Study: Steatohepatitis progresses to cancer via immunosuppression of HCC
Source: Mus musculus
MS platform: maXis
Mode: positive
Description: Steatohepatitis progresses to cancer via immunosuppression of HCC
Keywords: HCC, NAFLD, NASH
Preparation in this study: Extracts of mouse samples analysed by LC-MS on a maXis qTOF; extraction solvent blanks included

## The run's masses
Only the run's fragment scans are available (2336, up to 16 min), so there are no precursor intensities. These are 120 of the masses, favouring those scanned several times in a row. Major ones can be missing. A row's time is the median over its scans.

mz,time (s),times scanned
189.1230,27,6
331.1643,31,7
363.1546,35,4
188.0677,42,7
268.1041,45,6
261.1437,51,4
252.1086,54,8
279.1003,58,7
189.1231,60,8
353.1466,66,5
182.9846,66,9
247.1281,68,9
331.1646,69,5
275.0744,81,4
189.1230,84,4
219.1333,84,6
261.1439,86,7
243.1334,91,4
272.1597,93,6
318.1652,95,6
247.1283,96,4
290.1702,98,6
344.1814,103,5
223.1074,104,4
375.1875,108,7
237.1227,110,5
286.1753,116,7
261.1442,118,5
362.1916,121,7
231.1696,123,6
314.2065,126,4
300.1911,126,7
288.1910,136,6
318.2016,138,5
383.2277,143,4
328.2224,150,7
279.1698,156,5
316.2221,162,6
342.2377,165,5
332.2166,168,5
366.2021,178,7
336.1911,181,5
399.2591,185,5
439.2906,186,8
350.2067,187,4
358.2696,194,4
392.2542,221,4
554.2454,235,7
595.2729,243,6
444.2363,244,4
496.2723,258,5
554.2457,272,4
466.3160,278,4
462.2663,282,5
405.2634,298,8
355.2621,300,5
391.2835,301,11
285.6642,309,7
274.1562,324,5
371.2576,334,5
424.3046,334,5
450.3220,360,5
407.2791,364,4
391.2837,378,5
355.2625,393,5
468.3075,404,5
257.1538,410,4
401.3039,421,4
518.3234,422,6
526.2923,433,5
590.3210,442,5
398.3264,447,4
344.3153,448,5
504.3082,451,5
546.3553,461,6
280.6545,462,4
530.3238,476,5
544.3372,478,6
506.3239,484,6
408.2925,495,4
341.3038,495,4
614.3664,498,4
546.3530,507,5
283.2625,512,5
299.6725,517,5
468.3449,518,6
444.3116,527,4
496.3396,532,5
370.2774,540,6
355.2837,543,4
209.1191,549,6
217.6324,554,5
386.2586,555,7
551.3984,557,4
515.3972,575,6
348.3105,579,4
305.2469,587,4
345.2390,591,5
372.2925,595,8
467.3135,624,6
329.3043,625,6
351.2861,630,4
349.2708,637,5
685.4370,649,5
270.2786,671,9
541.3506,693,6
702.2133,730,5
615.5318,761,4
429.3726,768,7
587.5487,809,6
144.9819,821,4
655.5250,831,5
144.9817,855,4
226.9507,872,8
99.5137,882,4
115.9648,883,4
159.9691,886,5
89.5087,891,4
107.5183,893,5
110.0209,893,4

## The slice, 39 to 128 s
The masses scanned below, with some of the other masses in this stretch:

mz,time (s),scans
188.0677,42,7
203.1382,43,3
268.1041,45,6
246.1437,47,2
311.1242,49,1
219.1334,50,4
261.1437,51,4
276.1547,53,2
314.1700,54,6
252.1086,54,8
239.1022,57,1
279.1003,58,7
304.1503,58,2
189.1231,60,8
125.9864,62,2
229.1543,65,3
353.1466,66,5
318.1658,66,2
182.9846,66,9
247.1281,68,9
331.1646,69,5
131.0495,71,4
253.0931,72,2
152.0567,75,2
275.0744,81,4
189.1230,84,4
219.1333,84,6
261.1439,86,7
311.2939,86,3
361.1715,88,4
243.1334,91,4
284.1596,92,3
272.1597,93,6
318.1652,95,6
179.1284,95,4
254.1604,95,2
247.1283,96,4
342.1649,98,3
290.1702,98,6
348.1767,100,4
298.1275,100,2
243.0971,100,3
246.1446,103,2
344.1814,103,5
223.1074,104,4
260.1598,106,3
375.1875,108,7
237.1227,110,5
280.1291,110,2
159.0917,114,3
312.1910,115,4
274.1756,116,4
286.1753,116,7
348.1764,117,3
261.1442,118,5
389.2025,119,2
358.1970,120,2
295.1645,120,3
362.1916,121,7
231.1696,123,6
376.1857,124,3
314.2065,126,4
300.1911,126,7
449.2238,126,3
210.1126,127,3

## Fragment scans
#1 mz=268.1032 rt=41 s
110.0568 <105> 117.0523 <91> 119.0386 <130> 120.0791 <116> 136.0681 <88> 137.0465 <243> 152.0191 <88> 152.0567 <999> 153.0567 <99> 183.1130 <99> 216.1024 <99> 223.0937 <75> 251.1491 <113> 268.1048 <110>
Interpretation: Ion formula C10H14N5O4+; adduct and structure open. Class: Purine nucleosides.
Assigned peaks:
- 137.0465: C5H5N4O+ loss of C5H9NO3
- 152.0567: C5H6N5O+ loss of C5H8O3
- 268.1048: C10H14N5O4+ (precursor)
Candidates for C10H13N5O4 [M+H]+, with the chance of each:
- 26% 2'-Deoxyguanosine, N=c1nc(O)c2ncn(C3CC(O)C(CO)O3)c2[nH]1
- 6% Oxetanocin G, N=c1nc(O)c2ncn(C3OC(CO)C3CO)c2[nH]1
- 4% CC1OC(n2cnc3c(N)nc(O)nc32)C(O)C1O (in silico)
- 64% not listed

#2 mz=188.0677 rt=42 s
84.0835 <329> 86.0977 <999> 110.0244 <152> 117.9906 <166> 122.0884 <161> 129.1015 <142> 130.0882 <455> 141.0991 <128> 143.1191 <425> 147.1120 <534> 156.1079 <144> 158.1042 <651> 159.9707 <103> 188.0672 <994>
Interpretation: Fragments with one fitting formula: 110.0244 C5H4NO2+.

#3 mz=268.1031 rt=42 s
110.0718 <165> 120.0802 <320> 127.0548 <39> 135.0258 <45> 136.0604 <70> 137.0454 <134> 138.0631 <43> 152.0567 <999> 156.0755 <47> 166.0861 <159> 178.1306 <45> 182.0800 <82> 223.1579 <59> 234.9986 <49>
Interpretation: Ion formula C10H14N5O4+; adduct and structure open.
Assigned peaks:
- 110.0718: C5H8N3+ loss of C5H6N2O4
- 120.0802: C8H10N+ loss of C2H4N4O4
- 136.0604: C4H10NO4+ loss of C6H4N4
- 137.0454: C5H5N4O+ loss of C5H9NO3
- 152.0567: C5H6N5O+ loss of C5H8O3
Candidates for C10H13N5O4 [M+H]+, with the chance of each:
- 10% Nc1nc(=O)c2ncn(C3OC(CO)CC3O)c2[nH]1
- 5% Oxetanocin G, N=c1nc(O)c2ncn(C3OC(CO)C3CO)c2[nH]1
- 85% not listed

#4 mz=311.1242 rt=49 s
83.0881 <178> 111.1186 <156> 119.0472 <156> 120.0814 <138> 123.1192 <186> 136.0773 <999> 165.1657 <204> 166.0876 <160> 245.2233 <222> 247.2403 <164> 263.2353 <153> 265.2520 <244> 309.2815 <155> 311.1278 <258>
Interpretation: Fragments with one fitting formula: 120.0814 C8H10N+.

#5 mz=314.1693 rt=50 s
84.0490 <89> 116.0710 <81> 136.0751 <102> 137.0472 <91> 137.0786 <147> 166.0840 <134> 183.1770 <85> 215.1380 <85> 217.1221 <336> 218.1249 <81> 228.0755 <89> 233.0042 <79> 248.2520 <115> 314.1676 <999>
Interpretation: Fragments with one fitting formula: 116.0710 C5H10NO2+.

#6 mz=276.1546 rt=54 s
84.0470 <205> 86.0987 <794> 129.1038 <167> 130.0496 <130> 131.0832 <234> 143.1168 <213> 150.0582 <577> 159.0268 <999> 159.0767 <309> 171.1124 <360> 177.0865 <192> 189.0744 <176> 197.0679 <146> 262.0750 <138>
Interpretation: Fragments with one fitting formula: 159.0767 C6H11N2O3+, 130.0496 C5H8NO3+.

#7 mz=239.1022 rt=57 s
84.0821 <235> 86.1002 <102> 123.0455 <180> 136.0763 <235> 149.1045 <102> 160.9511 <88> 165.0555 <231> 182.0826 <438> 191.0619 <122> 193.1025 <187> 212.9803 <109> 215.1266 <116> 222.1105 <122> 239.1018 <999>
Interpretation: Ion formula C11H15N2O4+; adduct and structure open.

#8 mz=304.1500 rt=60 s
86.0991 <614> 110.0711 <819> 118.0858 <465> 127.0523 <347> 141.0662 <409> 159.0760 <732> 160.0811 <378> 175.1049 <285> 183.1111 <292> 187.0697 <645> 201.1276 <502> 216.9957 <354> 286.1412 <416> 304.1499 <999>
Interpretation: Tentative composition C12H22N3O6+.

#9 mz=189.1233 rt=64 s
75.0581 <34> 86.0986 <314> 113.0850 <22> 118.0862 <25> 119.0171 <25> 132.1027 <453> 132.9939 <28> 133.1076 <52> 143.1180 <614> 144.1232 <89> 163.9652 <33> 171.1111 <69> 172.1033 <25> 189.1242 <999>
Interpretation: C8H16N2O3, seen as [M+H]+. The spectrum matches Gly-Leu, CC(C)CC(NC(=O)CN)C(=O)O (MSI level 2). Isomers are not excluded.
Assigned peaks:
- 132.1027: C6H14NO2+ loss of C2H3NO
- 143.1180: C7H15N2O+ loss of CH2O2
- 189.1242: C8H17N2O3+ (precursor)

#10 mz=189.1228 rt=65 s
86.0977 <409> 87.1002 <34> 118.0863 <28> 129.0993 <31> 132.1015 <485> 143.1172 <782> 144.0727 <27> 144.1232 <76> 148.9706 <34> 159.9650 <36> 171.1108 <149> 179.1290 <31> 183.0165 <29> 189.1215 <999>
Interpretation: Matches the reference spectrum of Gly-Leu. Formula C8H16N2O3, ion [M+H]+, structure CC(C)CC(NC(=O)CN)C(=O)O. Isomers are not excluded. Class: Organic acids and derivatives > Carboxylic acids and derivatives.
Assigned peaks:
- 132.1015: C6H14NO2+ loss of C2H3NO
- 143.1172: C7H15N2O+ loss of CH2O2
- 189.1215: C8H17N2O3+ (precursor)

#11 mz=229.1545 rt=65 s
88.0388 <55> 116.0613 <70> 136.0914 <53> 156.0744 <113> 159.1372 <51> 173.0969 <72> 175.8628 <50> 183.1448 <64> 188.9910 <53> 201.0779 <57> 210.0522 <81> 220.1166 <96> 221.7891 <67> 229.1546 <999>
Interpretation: Tentative composition C11H21N2O3+. This scan alone may not settle the call.

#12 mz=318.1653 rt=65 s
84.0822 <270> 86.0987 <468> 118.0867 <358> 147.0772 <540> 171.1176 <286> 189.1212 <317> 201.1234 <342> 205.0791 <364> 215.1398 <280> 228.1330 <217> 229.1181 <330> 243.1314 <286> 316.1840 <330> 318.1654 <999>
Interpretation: Tentative composition C13H24N3O6+. This scan alone may not settle the call.

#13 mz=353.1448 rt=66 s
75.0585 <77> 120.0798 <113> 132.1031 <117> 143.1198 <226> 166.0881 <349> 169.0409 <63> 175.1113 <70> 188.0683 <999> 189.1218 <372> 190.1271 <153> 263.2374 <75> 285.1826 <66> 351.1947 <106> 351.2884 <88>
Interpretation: Tentative composition C18H22N2NaO4+. This ion alone may not settle the call.

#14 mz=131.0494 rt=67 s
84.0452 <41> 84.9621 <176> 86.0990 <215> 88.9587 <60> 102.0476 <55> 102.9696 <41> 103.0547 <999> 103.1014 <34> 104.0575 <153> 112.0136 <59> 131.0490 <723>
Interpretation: Ion formula C9H7O+; adduct and structure open.
Assigned peaks:
- 103.0547: C8H7+ loss of CO
- 131.0490: C9H7O+ (precursor)

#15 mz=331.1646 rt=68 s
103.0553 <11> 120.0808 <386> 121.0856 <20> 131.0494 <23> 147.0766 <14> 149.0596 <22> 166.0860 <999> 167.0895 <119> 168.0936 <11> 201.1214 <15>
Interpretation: Ion formula C18H23N2O4+; adduct and structure open. Class: Carboxylic acids and derivatives.
Assigned peaks:
- 120.0808: C8H10N+
- 166.0860: C9H12NO2+ loss of C9H11NO2

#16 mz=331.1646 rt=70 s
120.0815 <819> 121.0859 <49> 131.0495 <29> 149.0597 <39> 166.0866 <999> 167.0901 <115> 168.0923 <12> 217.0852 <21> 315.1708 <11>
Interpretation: Ion formula C18H23N2O4+; adduct and structure open. Class: Carboxylic acids and derivatives.
Assigned peaks:
- 120.0815: C8H10N+
- 166.0866: C9H12NO2+ loss of C9H11NO2

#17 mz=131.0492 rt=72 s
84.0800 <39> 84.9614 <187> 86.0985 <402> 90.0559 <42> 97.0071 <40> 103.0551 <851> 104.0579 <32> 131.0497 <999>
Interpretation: Ion formula C9H7O+; adduct and structure open.
Assigned peaks:
- 103.0551: C8H7+ loss of CO
- 131.0497: C9H7O+ (precursor)

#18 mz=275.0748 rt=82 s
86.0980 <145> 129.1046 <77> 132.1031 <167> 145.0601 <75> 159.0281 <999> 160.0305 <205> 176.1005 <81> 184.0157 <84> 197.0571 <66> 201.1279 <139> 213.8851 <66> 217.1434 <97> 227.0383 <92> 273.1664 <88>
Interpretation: Ion C10H12N4NaO4+, likely [M+Na]+ of C10H12N4O4; structure open. This ion alone may not settle the call.
Assigned peaks:
- 145.0601: C5H9N2O3+ loss of C5H3N2NaO
- 159.0281: C5H4N4NaO+ loss of C5H8O3

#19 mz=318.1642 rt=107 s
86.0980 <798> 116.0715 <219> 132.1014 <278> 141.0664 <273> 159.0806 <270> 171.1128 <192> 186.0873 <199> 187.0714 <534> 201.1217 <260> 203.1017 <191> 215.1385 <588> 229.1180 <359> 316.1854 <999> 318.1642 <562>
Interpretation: Ion C13H24N3O6+, likely [M+H]+ of C13H23N3O6; structure open.
Assigned peaks:
- 116.0715: C5H10NO2+
- 132.1014: C6H14NO2+ loss of C7H10N2O4
- 141.0664: C6H9N2O2+ loss of C7H15NO4
- 159.0806: C11H11O+
- 171.1128: C8H15N2O2+ loss of C5H9NO4
- 186.0873: C7H12N3O3+ loss of C6H12O3
- 187.0714: C7H11N2O4+ loss of C6H13NO2
- 215.1385: C10H19N2O3+ loss of C3H5NO3
- 229.1180: C10H17N2O4+ loss of C3H7NO2
- 318.1642: C13H24N3O6+ (precursor)

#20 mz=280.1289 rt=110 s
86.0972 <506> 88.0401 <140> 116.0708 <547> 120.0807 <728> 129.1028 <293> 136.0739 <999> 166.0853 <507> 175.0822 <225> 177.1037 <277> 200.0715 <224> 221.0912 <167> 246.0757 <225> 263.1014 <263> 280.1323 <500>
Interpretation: Fragments with one fitting formula: 129.1028 C6H13N2O+, 120.0807 C8H10N+, 116.0708 C5H10NO2+, 88.0401 C3H6NO2+, 86.0972 C5H12N+. Possible markers: 120.0807 (phenylalanine immonium), 86.0972 (leucine or isoleucine immonium).

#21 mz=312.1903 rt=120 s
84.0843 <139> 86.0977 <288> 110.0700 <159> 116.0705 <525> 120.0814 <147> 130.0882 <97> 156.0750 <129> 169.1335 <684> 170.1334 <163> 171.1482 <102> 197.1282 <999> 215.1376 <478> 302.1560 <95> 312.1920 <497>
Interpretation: Fragments with one fitting formula: 116.0705 C5H10NO2+.

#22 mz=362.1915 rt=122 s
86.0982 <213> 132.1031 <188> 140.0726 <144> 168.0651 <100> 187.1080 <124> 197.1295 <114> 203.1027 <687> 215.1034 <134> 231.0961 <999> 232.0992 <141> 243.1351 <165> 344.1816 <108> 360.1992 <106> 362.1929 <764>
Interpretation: Ion formula C15H28N3O7+; adduct and structure open. This scan alone may not settle the call.

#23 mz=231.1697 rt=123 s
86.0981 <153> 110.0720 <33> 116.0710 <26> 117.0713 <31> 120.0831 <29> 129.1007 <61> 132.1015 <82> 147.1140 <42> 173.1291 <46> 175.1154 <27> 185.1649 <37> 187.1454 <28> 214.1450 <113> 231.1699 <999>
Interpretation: Ion C11H23N2O3+, likely [M+H]+ of C11H22N2O3; structure open.

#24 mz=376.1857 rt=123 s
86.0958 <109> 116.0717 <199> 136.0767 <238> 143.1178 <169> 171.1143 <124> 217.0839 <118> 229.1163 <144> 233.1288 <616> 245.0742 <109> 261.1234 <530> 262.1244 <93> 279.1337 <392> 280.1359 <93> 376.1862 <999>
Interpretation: Ion C19H26N3O5+, likely [M+H]+ of C19H25N3O5; structure open.
Assigned peaks:
- 86.0958: C5H12N+
- 136.0767: C8H10NO+
- 143.1178: C7H15N2O+
- 217.0839: C11H11N3O2+•
- 233.1288: C13H17N2O2+ loss of C6H9NO3
- 261.1234: C14H17N2O3+ loss of C5H9NO2
- 279.1337: C14H19N2O4+ loss of C5H7NO
- 376.1862: C19H26N3O5+ (precursor)
Candidates for C19H25N3O5 [M+H]+, with the chance of each:
- 28% Pro-Tyr-Pro, O=C(NC(Cc1ccc(O)cc1)C(=O)N1CCCC1C(=O)O)C1CCCN1
- 4% O=C(NC(Cc1cccc(O)c1)C(=O)N1CCCC1C(=O)O)C1CCCN1 (in silico)
- 4% Tyr-Pro-Pro, NC(Cc1ccc(O)cc1)C(=O)N1CCCC1C(=O)N1CCCC1C(=O)O
- 4% O=C(NC(Cc1ccccc1O)C(=O)N1CCCC1C(=O)O)C1CCCN1 (in silico)
- 60% not listed

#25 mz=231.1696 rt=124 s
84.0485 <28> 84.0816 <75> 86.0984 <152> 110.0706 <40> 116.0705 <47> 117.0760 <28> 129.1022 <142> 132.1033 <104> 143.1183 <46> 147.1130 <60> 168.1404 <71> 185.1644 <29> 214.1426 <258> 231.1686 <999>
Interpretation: Precursor loses NH3 to 214.1426, CH2O2 to 185.1644. Fragments with one fitting formula: 147.1130 C6H15N2O2+, 143.1183 C7H15N2O+, 116.0705 C5H10NO2+, 84.0816 C5H10N+. Possible markers: 84.0816 (lysine or pipecolate immonium).

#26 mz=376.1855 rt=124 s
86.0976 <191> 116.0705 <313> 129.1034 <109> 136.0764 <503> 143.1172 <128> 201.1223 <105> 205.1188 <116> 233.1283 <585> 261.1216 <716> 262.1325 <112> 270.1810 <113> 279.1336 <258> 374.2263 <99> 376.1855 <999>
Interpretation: Ion formula C19H26N3O5+; adduct and structure open.
Assigned peaks:
- 116.0705: C5H10NO2+
- 136.0764: C8H10NO+
- 143.1172: C7H15N2O+
- 205.1188: C8H17N2O4+ loss of C11H9NO
- 233.1283: C13H17N2O2+ loss of C6H9NO3
- 262.1325: C14H18N2O3+•
- 279.1336: C14H19N2O4+ loss of C5H7NO
- 376.1855: C19H26N3O5+ (precursor)

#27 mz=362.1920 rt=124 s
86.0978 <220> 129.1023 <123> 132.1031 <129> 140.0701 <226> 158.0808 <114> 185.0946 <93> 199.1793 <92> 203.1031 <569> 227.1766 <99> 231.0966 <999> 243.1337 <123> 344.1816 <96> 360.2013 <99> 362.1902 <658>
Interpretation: Tentative composition C15H28N3O7+.
Assigned peaks:
- 129.1023: C6H13N2O+
- 140.0701: C7H10NO2+
- 158.0808: C7H12NO3+
- 203.1031: C8H15N2O4+ loss of C7H13NO3
- 227.1766: C12H23N2O2+ loss of C3H5NO5
- 231.0966: C9H15N2O5+ loss of C6H13NO2
- 243.1337: C11H19N2O4+ loss of C4H9NO3
- 344.1816: C15H26N3O6+ loss of H2O
- 362.1902: C15H28N3O7+ (precursor)
Candidates for C15H27N3O7 [M+H]+, with the chance of each:
- 22% Thr-Glu-Ile, CCC(C)C(NC(=O)C(CCC(=O)O)NC(=O)C(N)C(C)O)C(=O)O
- 9% Thr-Glu-Leu, CC(C)CC(NC(=O)C(CCC(=O)O)NC(=O)C(N)C(C)O)C(=O)O
- 69% not listed

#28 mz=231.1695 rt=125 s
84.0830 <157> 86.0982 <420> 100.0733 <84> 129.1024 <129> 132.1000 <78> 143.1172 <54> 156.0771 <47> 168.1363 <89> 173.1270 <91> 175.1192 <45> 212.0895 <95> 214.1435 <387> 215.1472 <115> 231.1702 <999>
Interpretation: Ion C11H23N2O3+, likely [M+H]+ of C11H22N2O3; structure open.

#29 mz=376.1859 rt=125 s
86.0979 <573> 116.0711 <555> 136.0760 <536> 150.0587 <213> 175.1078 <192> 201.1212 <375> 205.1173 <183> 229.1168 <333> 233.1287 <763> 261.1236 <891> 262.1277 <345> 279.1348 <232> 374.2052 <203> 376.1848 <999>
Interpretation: Ion C19H26N3O5+, likely [M+H]+ of C19H25N3O5; structure open.
Assigned peaks:
- 116.0711: C5H10NO2+
- 136.0760: C8H10NO+
- 175.1078: C7H15N2O3+
- 233.1287: C13H17N2O2+ loss of C6H9NO3
- 261.1236: C14H17N2O3+ loss of C5H9NO2
- 279.1348: C14H19N2O4+ loss of C5H7NO
- 376.1848: C19H26N3O5+ (precursor)
Candidates for C19H25N3O5 [M+H]+, with the chance of each:
- 22% Pro-Tyr-Pro, O=C(NC(Cc1ccc(O)cc1)C(=O)N1CCCC1C(=O)O)C1CCCN1
- 6% Tyr-Pro-Pro, NC(Cc1ccc(O)cc1)C(=O)N1CCCC1C(=O)N1CCCC1C(=O)O
- 4% O=C(NC(Cc1ccccc1O)C(=O)N1CCCC1C(=O)O)C1CCCN1 (in silico)
- 68% not listed

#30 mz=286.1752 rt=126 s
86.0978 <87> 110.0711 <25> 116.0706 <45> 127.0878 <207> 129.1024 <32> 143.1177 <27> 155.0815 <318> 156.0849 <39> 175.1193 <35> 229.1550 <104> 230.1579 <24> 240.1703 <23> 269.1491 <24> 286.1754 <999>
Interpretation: Ion C13H24N3O4+, likely [M+H]+ of C13H23N3O4; structure open. This scan alone may not settle the call.
Assigned peaks:
- 110.0711: C5H8N3+ loss of C8H16O4
- 116.0706: C5H10NO2+ loss of C8H14N2O2
- 129.1024: C6H13N2O+ loss of C7H11NO3
- 143.1177: C7H15N2O+ loss of C6H9NO3
- 155.0815: C7H11N2O2+ loss of C6H13NO2
- 229.1550: C11H21N2O3+ loss of C2H3NO
- 240.1703: C12H22N3O2+ loss of CH2O2
- 269.1491: C13H21N2O4+ loss of NH3
- 286.1754: C13H24N3O4+ (precursor)

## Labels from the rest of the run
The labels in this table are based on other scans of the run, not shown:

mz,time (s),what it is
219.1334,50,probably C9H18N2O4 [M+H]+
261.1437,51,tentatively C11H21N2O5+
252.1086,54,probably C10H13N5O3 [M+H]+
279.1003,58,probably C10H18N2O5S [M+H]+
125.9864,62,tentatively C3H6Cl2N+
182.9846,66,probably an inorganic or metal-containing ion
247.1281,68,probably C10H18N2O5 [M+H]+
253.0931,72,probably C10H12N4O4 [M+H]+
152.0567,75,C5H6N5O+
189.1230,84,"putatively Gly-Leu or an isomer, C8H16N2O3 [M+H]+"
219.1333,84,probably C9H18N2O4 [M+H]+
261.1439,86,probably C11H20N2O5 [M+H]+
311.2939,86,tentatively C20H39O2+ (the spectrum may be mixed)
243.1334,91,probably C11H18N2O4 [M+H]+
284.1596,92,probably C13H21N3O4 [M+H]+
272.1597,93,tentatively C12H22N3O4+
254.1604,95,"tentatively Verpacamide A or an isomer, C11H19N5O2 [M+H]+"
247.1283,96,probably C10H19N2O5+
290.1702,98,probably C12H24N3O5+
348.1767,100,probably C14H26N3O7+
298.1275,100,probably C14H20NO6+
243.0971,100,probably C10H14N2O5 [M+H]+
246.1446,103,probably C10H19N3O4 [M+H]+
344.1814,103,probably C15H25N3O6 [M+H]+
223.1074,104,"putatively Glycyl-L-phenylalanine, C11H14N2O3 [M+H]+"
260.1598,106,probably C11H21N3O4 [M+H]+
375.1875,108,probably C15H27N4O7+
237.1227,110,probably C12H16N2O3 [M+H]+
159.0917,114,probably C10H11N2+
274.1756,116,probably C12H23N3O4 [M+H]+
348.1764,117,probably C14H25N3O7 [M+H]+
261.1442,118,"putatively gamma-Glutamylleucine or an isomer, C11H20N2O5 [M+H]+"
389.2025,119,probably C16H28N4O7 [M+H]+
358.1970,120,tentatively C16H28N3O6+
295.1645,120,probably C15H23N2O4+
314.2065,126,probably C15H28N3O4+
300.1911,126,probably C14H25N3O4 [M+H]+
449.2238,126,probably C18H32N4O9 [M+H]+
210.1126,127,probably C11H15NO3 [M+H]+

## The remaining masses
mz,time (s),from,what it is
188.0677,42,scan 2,unlabelled
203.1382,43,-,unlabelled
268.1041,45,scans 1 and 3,C10H14N5O4+
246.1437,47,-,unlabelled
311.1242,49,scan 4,unlabelled
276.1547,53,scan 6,unlabelled
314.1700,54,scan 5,unlabelled
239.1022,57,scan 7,probably C11H15N2O4+
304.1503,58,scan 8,tentatively C12H22N3O6+
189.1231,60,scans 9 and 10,"putatively Gly-Leu or an isomer, C8H16N2O3 [M+H]+"
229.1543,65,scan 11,tentatively C11H21N2O3+
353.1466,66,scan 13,tentatively C18H22N2NaO4+
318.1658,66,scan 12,tentatively C13H24N3O6+
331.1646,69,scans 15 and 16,C18H23N2O4+
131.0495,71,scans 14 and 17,C9H7O+
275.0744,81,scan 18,probably C10H12N4O4 [M+Na]+
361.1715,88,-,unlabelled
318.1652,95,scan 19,probably C13H23N3O6 [M+H]+
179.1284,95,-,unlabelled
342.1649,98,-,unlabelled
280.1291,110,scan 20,unlabelled
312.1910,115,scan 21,unlabelled
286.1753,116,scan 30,probably C13H23N3O4 [M+H]+
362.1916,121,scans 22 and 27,probably C15H28N3O7+
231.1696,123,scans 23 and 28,probably C11H22N2O3 [M+H]+
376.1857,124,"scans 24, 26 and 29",probably C19H25N3O5 [M+H]+